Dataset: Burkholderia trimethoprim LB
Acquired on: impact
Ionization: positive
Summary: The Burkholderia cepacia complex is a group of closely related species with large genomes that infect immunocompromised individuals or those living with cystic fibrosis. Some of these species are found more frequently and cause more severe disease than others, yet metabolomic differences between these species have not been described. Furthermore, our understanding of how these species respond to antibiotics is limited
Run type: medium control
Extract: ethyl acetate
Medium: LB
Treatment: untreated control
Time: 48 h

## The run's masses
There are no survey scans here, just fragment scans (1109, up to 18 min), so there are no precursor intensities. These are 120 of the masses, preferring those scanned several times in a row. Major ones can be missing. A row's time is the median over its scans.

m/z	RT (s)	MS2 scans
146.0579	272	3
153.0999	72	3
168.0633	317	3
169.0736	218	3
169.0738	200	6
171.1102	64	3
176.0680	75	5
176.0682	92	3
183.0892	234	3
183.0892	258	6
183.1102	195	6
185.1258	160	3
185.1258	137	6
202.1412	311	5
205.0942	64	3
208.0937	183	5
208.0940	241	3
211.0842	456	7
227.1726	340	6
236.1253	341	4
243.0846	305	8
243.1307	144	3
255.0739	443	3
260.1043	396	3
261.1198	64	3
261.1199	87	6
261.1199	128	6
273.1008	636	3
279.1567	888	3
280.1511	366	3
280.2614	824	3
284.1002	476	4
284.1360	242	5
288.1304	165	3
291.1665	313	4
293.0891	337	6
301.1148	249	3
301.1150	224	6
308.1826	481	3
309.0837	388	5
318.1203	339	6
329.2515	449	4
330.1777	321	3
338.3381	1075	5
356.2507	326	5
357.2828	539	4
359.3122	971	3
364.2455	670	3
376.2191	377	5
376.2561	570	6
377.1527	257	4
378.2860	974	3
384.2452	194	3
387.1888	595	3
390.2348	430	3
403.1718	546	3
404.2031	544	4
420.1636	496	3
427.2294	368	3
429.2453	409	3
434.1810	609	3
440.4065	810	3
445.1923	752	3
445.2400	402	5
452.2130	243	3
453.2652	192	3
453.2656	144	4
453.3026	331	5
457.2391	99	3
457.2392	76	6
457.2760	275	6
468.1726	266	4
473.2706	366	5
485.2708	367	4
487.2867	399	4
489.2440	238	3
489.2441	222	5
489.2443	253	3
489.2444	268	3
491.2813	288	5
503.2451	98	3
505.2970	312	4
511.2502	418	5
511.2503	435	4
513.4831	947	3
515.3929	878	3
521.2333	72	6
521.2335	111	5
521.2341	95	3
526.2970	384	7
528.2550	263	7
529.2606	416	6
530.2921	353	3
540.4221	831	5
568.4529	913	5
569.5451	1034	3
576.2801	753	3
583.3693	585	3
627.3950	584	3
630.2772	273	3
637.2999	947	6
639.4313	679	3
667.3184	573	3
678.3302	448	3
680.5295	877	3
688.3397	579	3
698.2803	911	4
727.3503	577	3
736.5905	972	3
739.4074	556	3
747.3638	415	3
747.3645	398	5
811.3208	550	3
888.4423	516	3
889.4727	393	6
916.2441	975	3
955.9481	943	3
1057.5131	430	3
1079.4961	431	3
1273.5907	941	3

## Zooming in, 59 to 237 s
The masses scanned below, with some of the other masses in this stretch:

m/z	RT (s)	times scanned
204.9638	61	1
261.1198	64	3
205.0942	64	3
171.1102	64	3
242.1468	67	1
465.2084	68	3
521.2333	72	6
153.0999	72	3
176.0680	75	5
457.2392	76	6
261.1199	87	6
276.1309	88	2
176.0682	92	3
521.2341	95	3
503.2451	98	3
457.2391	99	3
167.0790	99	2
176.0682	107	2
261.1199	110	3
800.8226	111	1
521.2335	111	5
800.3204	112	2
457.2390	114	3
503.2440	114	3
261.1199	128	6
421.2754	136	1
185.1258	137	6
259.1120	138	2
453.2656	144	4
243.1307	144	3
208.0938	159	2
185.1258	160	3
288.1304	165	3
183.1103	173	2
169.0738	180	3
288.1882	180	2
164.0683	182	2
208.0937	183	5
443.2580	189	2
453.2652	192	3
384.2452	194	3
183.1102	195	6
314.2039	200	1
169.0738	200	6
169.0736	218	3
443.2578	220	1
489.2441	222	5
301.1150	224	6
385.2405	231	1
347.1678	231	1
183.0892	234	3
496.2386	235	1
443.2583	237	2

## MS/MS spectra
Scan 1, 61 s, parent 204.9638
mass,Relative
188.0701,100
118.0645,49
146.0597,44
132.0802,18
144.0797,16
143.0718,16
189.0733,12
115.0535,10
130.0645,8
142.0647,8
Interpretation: No annotation.

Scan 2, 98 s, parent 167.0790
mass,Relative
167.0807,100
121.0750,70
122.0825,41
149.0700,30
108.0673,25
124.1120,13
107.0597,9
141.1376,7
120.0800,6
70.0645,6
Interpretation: Likely formula C8H10N2O2 ([M+H]+, ion C8H11N2O2+).
Fragment ions: 70.0645 = C4H8N+ (C4H3NO2 lost); 107.0597 = C6H7N2+ (C2H4O2 lost); 108.0673 = C6H8N2+•; 121.0750 = C7H9N2+ (CH2O2 lost); 149.0700 = C8H9N2O+ (H2O lost); 167.0807 = C8H11N2O2+ (precursor)

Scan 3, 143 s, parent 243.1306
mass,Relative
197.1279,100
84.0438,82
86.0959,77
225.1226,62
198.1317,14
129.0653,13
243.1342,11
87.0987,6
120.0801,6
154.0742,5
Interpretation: Likely formula C11H18N2O4 ([M+H]+, ion C11H19N2O4+).
Fragment ions: 84.0438 = C4H6NO+; 86.0959 = C5H12N+; 120.0801 = C8H10N+; 129.0653 = C5H9N2O2+; 197.1279 = C10H17N2O2+ (CH2O2 lost); 225.1226 = C11H17N2O3+ (H2O lost); 243.1342 = C11H19N2O4+ (precursor)
Candidates for C11H18N2O4 [M+H]+, with the chance of each: 3-(5-butan-2-yl-3,6-dioxopiperazin-2-yl)propanoic acid, CCC(C)C1NC(=O)C(CCC(=O)O)NC1=O: 7%; PyroglutamylIsoleucine, CCC(C)C(NC(=O)C1CCC(=O)N1)C(=O)O: 6%; Pyroglutamylleucine, CC(C)CC(NC(=O)C1CCC(=O)N1)C(=O)O: 5%; other: 82%

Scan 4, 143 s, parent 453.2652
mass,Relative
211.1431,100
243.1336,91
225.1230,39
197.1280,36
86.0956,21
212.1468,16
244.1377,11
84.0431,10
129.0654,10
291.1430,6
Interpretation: Best ion formula, uncertain: C22H37N4O6+.
Fragment ions: 86.0956 = C5H12N+; 129.0654 = C5H9N2O2+; 197.1280 = C10H17N2O2+; 211.1431 = C11H19N2O2+; 225.1230 = C11H17N2O3+; 243.1336 = C11H19N2O4+; 291.1430 = C14H19N4O3+

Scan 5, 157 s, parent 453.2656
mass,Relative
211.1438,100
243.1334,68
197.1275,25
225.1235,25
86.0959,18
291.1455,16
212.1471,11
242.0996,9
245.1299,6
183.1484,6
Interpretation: Best ion formula, uncertain: C22H37N4O6+.
Fragment ions: 86.0959 = C5H12N+; 183.1484 = C10H19N2O+; 197.1275 = C10H17N2O2+; 211.1438 = C11H19N2O2+; 225.1235 = C11H17N2O3+; 243.1334 = C11H19N2O4+

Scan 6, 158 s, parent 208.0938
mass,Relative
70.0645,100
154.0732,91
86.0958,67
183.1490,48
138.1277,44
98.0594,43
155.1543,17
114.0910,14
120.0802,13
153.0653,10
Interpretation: Best ion formula, uncertain: C11H14NO3+. The call may need more than this one scan.

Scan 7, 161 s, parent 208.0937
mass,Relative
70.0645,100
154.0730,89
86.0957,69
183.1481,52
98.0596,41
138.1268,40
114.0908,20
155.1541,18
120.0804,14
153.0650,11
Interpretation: Best ion formula, uncertain: C11H14NO3+. The call may need more than this one scan.

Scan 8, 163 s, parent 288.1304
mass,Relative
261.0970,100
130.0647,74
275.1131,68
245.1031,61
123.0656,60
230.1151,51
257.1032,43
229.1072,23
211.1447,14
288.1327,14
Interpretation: Small ions: 130.0647 C9H8N+. Often a marker: 130.0647 (indole methylene); isomers are possible.

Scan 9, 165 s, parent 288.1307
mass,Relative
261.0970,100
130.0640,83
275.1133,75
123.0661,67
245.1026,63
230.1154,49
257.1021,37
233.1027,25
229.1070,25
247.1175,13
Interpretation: Small ions: 130.0640 C9H8N+. Often a marker: 130.0640 (indole methylene); isomers are possible.

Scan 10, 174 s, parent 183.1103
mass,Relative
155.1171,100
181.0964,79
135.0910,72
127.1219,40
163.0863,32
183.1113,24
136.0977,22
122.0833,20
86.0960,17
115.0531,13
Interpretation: Likely formula C9H14N2O2 ([M+H]+, ion C9H15N2O2+).
Fragment ions: 86.0960 = C5H12N+ (C4H3NO2 lost); 122.0833 = C7H10N2+•; 127.1219 = C7H15N2+ (C2O2 lost); 135.0910 = C8H11N2+ (CH4O2 lost); 155.1171 = C8H15N2O+ (CO lost); 183.1113 = C9H15N2O2+ (precursor)

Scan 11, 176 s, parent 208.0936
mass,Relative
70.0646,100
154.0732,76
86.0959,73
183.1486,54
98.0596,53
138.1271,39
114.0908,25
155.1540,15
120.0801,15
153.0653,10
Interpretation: Small ions: 86.0959 C5H12N+, 70.0646 C4H8N+. Often a marker: 86.0959 (leucine or isoleucine immonium), 70.0646 (proline immonium); isomers are possible.

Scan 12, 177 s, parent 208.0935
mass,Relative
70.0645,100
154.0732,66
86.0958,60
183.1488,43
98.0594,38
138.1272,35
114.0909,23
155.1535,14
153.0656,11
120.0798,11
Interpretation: Small ions: 153.0656 C7H9N2O2+, 86.0958 C5H12N+, 70.0645 C4H8N+. Often a marker: 86.0958 (leucine or isoleucine immonium), 70.0645 (proline immonium); isomers are possible.

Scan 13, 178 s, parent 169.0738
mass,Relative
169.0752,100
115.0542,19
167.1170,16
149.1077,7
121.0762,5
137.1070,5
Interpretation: Tentatively Norharman, c1ccc2c(c1)[nH]c1cnccc12 or a related isomer (C11H8N2, [M+H]+).

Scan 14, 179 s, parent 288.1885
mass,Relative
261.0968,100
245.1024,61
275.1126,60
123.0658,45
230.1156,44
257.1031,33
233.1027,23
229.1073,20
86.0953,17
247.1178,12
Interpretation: Best ion formula, uncertain: C13H26N3O4+. Much of the strong signal is not assigned to this ion.

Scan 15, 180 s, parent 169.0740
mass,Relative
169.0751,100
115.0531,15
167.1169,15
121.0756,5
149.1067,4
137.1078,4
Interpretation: Tentatively Norharman, c1ccc2c(c1)[nH]c1cnccc12 or a related isomer (C11H8N2, [M+H]+).

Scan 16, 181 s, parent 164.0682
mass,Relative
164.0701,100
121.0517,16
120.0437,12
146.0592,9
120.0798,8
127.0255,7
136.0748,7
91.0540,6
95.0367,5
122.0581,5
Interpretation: Likely formula C9H9NO2 ([M+H]+, ion C9H10NO2+).
Fragment ions: 91.0540 = C7H7+ (C2H3NO2 lost); 95.0367 = C5H5NO+•; 120.0437 = C7H6NO+ (C2H4O lost); 120.0798 = C8H10N+ (CO2 lost); 121.0517 = C7H7NO+•; 136.0748 = C8H10NO+ (CO lost); 146.0592 = C9H8NO+ (H2O lost); 164.0701 = C9H10NO2+ (precursor)
Candidates for C9H9NO2 [M+H]+, with the chance of each: 3,4-dihydro-2H-quinolizine-1,6-dione, O=C1CCCn2c1cccc2=O: 18%; 3-hydroxy-5-methyl-5,6-dihydrocyclopenta[b]pyridin-7-one, CC1CC(=O)c2ncc(O)cc21: 14%; other: 68%

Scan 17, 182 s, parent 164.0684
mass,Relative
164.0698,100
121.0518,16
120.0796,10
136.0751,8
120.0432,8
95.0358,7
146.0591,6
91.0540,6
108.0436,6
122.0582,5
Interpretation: Likely formula C9H9NO2 ([M+H]+, ion C9H10NO2+).
Fragment ions: 91.0540 = C7H7+ (C2H3NO2 lost); 95.0358 = C5H5NO+•; 108.0436 = C6H6NO+ (C3H4O lost); 120.0432 = C7H6NO+ (C2H4O lost); 120.0796 = C8H10N+ (CO2 lost); 121.0518 = C7H7NO+•; 136.0751 = C8H10NO+ (CO lost); 146.0591 = C9H8NO+ (H2O lost); 164.0698 = C9H10NO2+ (precursor)
Candidates for C9H9NO2 [M+H]+, with the chance of each: 3-hydroxy-5-methyl-5,6-dihydrocyclopenta[b]pyridin-7-one, CC1CC(=O)c2ncc(O)cc21: 10%; CC(=O)C=Cc1cncc(O)c1 (in silico): 6%; other: 84%

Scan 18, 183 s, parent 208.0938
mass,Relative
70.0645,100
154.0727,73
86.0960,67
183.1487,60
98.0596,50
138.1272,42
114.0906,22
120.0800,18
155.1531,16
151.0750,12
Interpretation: Best ion formula, uncertain: C11H14NO3+. The call may need more than this one scan.

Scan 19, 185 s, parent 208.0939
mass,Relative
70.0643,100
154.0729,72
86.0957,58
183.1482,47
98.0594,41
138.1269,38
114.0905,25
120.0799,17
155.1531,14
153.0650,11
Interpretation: Best ion formula, uncertain: C11H14NO3+. The call may need more than this one scan.

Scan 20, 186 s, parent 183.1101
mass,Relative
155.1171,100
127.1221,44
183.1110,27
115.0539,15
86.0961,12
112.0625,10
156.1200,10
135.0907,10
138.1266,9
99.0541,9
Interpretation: Likely formula C9H14N2O2 ([M+H]+, ion C9H15N2O2+).
Fragment ions: 86.0961 = C5H12N+ (C4H3NO2 lost); 99.0541 = C4H7N2O+ (C5H8O lost); 127.1221 = C7H15N2+ (C2O2 lost); 135.0907 = C8H11N2+ (CH4O2 lost); 155.1171 = C8H15N2O+ (CO lost); 183.1110 = C9H15N2O2+ (precursor)
Candidates for C9H14N2O2 [M+H]+, with the chance of each: Cyclo(dehydroala-Leu), C=C1NC(=O)C(CC(C)C)NC1=O: 25%; Brevibactin B, CC=C1NC(=O)C(C(C)C)NC1=O: 4%; other: 71%

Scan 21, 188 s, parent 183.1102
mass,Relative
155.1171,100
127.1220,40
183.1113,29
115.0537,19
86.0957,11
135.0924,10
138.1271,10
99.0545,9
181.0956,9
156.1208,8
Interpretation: Likely formula C9H14N2O2 ([M+H]+, ion C9H15N2O2+).
Fragment ions: 86.0957 = C5H12N+ (C4H3NO2 lost); 99.0545 = C4H7N2O+ (C5H8O lost); 127.1220 = C7H15N2+ (C2O2 lost); 155.1171 = C8H15N2O+ (CO lost); 183.1113 = C9H15N2O2+ (precursor)
Candidates for C9H14N2O2 [M+H]+, with the chance of each: Cyclo(dehydroala-Leu), C=C1NC(=O)C(CC(C)C)NC1=O: 25%; Brevibactin B, CC=C1NC(=O)C(C(C)C)NC1=O: 4%; other: 71%

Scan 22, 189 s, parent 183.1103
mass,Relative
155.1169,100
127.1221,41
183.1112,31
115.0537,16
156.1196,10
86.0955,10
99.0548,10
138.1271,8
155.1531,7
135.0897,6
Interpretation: Likely formula C9H14N2O2 ([M+H]+, ion C9H15N2O2+).
Fragment ions: 86.0955 = C5H12N+ (C4H3NO2 lost); 99.0548 = C4H7N2O+ (C5H8O lost); 127.1221 = C7H15N2+ (C2O2 lost); 155.1169 = C8H15N2O+ (CO lost); 183.1112 = C9H15N2O2+ (precursor)
Candidates for C9H14N2O2 [M+H]+, with the chance of each: Cyclo(dehydroala-Leu), C=C1NC(=O)C(CC(C)C)NC1=O: 25%; Brevibactin B, CC=C1NC(=O)C(C(C)C)NC1=O: 4%; other: 71%

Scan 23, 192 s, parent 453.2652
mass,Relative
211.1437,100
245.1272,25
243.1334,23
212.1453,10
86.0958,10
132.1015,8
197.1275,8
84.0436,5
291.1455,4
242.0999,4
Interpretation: Best ion formula, uncertain: C22H37N4O6+.
Fragment ions: 84.0436 = C4H6NO+; 86.0958 = C5H12N+; 132.1015 = C6H14NO2+; 197.1275 = C10H17N2O2+; 211.1437 = C11H19N2O2+; 243.1334 = C11H19N2O4+; 245.1272 = C14H17N2O2+

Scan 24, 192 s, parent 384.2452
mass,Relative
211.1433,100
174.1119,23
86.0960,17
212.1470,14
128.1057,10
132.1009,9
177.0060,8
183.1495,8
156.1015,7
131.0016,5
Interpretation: Small ions: 156.1015 C8H14NO2+, 86.0960 C5H12N+. Often a marker: 86.0960 (leucine or isoleucine immonium); isomers are possible. Candidate ion formulas, none certain: C19H34N3O5+, score 0.42.

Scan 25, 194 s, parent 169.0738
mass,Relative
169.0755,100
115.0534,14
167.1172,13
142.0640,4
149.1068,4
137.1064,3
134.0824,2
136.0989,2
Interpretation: Tentatively Norharman, c1ccc2c(c1)[nH]c1cnccc12 or a related isomer (C11H8N2, [M+H]+).

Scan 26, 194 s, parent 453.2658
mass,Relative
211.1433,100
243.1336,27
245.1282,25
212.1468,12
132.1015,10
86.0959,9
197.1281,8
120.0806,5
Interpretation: Best ion formula, uncertain: C22H37N4O6+.
Fragment ions: 86.0959 = C5H12N+; 120.0806 = C8H10N+; 132.1015 = C6H14NO2+; 197.1281 = C10H17N2O2+; 211.1433 = C11H19N2O2+; 243.1336 = C11H19N2O4+; 245.1282 = C14H17N2O2+

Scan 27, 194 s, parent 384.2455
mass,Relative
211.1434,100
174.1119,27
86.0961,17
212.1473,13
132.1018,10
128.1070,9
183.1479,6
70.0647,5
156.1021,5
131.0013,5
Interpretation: Candidate ion formulas, none certain: C19H34N3O5+, score 0.70. Top candidate: [M+H]+ of C19H33N3O5. Assuming C19H34N3O5+: assigned product ions: 211.1434 C11H19N2O2+, 183.1479 C10H19N2O+, 174.1119 C8H16NO3+, 156.1021 C8H14NO2+, 132.1018 C6H14NO2+, 128.1070 C7H14NO+, 86.0961 C5H12N+, 70.0647 C4H8N+.

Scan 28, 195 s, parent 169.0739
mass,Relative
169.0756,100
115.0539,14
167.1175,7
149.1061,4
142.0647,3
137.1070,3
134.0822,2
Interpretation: Tentatively Norharman, c1ccc2c(c1)[nH]c1cnccc12 or a related isomer (C11H8N2, [M+H]+). This scan alone may not settle the call.
Fragment ions: 115.0539 = C9H7+ (C2H2N2 lost); 142.0647 = C10H8N+ (HCN lost); 169.0756 = C11H9N2+ (precursor)
Candidates for C11H8N2 [M+H]+, with the chance of each: Norharman, c1ccc2c(c1)[nH]c1cnccc12: 44%; 5-Carboline, c1ccc2c(c1)[nH]c1ccncc12: 5%; Carboline, c1ccc2c(c1)[nH]c1ncccc12: 4%; other: 47%

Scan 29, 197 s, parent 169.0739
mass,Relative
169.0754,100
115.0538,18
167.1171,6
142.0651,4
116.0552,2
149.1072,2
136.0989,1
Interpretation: Tentatively Norharman, c1ccc2c(c1)[nH]c1cnccc12 (C11H8N2, [M+H]+). Class: Indoles and derivatives.
Fragment ions: 115.0538 = C9H7+ (C2H2N2 lost); 142.0651 = C10H8N+ (HCN lost); 169.0754 = C11H9N2+ (precursor)
Candidates for C11H8N2 [M+H]+, with the chance of each: Norharman, c1ccc2c(c1)[nH]c1cnccc12: 54%; 5-Carboline, c1ccc2c(c1)[nH]c1ccncc12: 4%; other: 42%

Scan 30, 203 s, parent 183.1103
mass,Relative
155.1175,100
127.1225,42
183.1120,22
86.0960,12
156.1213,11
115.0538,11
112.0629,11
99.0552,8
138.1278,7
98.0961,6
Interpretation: Likely formula C9H14N2O2 ([M+H]+, ion C9H15N2O2+).
Fragment ions: 86.0960 = C5H12N+ (C4H3NO2 lost); 98.0961 = C6H12N+ (C3H3NO2 lost); 99.0552 = C4H7N2O+ (C5H8O lost); 127.1225 = C7H15N2+ (C2O2 lost); 155.1175 = C8H15N2O+ (CO lost); 183.1120 = C9H15N2O2+ (precursor)
Candidates for C9H14N2O2 [M+H]+, with the chance of each: Cyclo(dehydroala-Leu), C=C1NC(=O)C(CC(C)C)NC1=O: 25%; Brevibactin B, CC=C1NC(=O)C(C(C)C)NC1=O: 4%; other: 71%

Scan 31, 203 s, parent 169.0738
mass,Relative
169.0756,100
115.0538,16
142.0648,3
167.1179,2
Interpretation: Tentatively Norharman, c1ccc2c(c1)[nH]c1cnccc12 (C11H8N2, [M+H]+). Class: Indoles and derivatives.
Fragment ions: 115.0538 = C9H7+ (C2H2N2 lost); 142.0648 = C10H8N+ (HCN lost); 169.0756 = C11H9N2+ (precursor)
Candidates for C11H8N2 [M+H]+, with the chance of each: Norharman, c1ccc2c(c1)[nH]c1cnccc12: 55%; 5-Carboline, c1ccc2c(c1)[nH]c1ccncc12: 4%; other: 41%

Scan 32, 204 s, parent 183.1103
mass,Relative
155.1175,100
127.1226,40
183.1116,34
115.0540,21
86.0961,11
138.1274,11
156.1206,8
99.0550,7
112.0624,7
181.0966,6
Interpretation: Likely formula C9H14N2O2 ([M+H]+, ion C9H15N2O2+).
Fragment ions: 86.0961 = C5H12N+ (C4H3NO2 lost); 99.0550 = C4H7N2O+ (C5H8O lost); 127.1226 = C7H15N2+ (C2O2 lost); 155.1175 = C8H15N2O+ (CO lost); 183.1116 = C9H15N2O2+ (precursor)
Candidates for C9H14N2O2 [M+H]+, with the chance of each: Cyclo(dehydroala-Leu), C=C1NC(=O)C(CC(C)C)NC1=O: 25%; Brevibactin B, CC=C1NC(=O)C(C(C)C)NC1=O: 4%; other: 71%

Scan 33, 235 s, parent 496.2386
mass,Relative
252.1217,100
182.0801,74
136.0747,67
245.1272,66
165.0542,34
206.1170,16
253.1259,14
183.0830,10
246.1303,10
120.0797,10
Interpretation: Small ions: 120.0797 C8H10N+.

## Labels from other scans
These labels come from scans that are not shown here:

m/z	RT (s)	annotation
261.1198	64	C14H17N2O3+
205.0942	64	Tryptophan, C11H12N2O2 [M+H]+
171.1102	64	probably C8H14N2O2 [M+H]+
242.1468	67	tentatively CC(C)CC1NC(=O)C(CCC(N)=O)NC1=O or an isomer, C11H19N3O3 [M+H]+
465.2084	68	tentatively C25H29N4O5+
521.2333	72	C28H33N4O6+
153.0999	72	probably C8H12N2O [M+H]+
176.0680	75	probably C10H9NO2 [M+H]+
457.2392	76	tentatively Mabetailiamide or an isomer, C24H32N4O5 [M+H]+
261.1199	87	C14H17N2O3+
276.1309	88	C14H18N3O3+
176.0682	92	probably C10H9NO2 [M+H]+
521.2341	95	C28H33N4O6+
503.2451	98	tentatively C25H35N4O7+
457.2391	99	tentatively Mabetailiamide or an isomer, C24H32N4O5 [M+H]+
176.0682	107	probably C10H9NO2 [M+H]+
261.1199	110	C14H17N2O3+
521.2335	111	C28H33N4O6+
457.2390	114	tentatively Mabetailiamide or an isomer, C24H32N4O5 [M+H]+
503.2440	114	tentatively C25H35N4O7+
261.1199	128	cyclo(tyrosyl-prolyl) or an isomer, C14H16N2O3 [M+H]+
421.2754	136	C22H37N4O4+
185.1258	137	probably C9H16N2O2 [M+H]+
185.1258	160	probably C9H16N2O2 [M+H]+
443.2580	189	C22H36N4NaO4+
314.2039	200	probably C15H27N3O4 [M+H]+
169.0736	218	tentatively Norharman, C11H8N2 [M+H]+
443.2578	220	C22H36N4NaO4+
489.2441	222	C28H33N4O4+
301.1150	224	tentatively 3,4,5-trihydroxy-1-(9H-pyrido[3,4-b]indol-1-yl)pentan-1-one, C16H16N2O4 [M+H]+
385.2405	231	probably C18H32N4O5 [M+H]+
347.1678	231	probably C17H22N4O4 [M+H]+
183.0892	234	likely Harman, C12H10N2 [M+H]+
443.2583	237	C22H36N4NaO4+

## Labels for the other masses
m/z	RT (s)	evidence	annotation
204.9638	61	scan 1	no label
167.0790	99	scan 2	probably C8H10N2O2 [M+H]+
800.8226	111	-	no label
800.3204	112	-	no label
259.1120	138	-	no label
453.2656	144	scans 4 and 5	tentatively C22H37N4O6+
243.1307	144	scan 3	probably C11H18N2O4 [M+H]+
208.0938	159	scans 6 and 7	tentatively C11H14NO3+
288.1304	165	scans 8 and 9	no label
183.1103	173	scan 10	probably C9H14N2O2 [M+H]+
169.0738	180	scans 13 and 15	tentatively Norharman or an isomer, C11H8N2 [M+H]+
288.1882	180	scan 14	tentatively C13H26N3O4+ (the spectrum may be mixed)
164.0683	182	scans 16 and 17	probably C9H9NO2 [M+H]+
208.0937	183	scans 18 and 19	tentatively C11H14NO3+
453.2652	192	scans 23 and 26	tentatively C22H37N4O6+
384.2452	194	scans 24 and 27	no label
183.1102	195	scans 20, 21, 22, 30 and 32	probably C9H14N2O2 [M+H]+
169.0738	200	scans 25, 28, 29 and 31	tentatively Norharman or an isomer, C11H8N2 [M+H]+
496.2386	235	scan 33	no label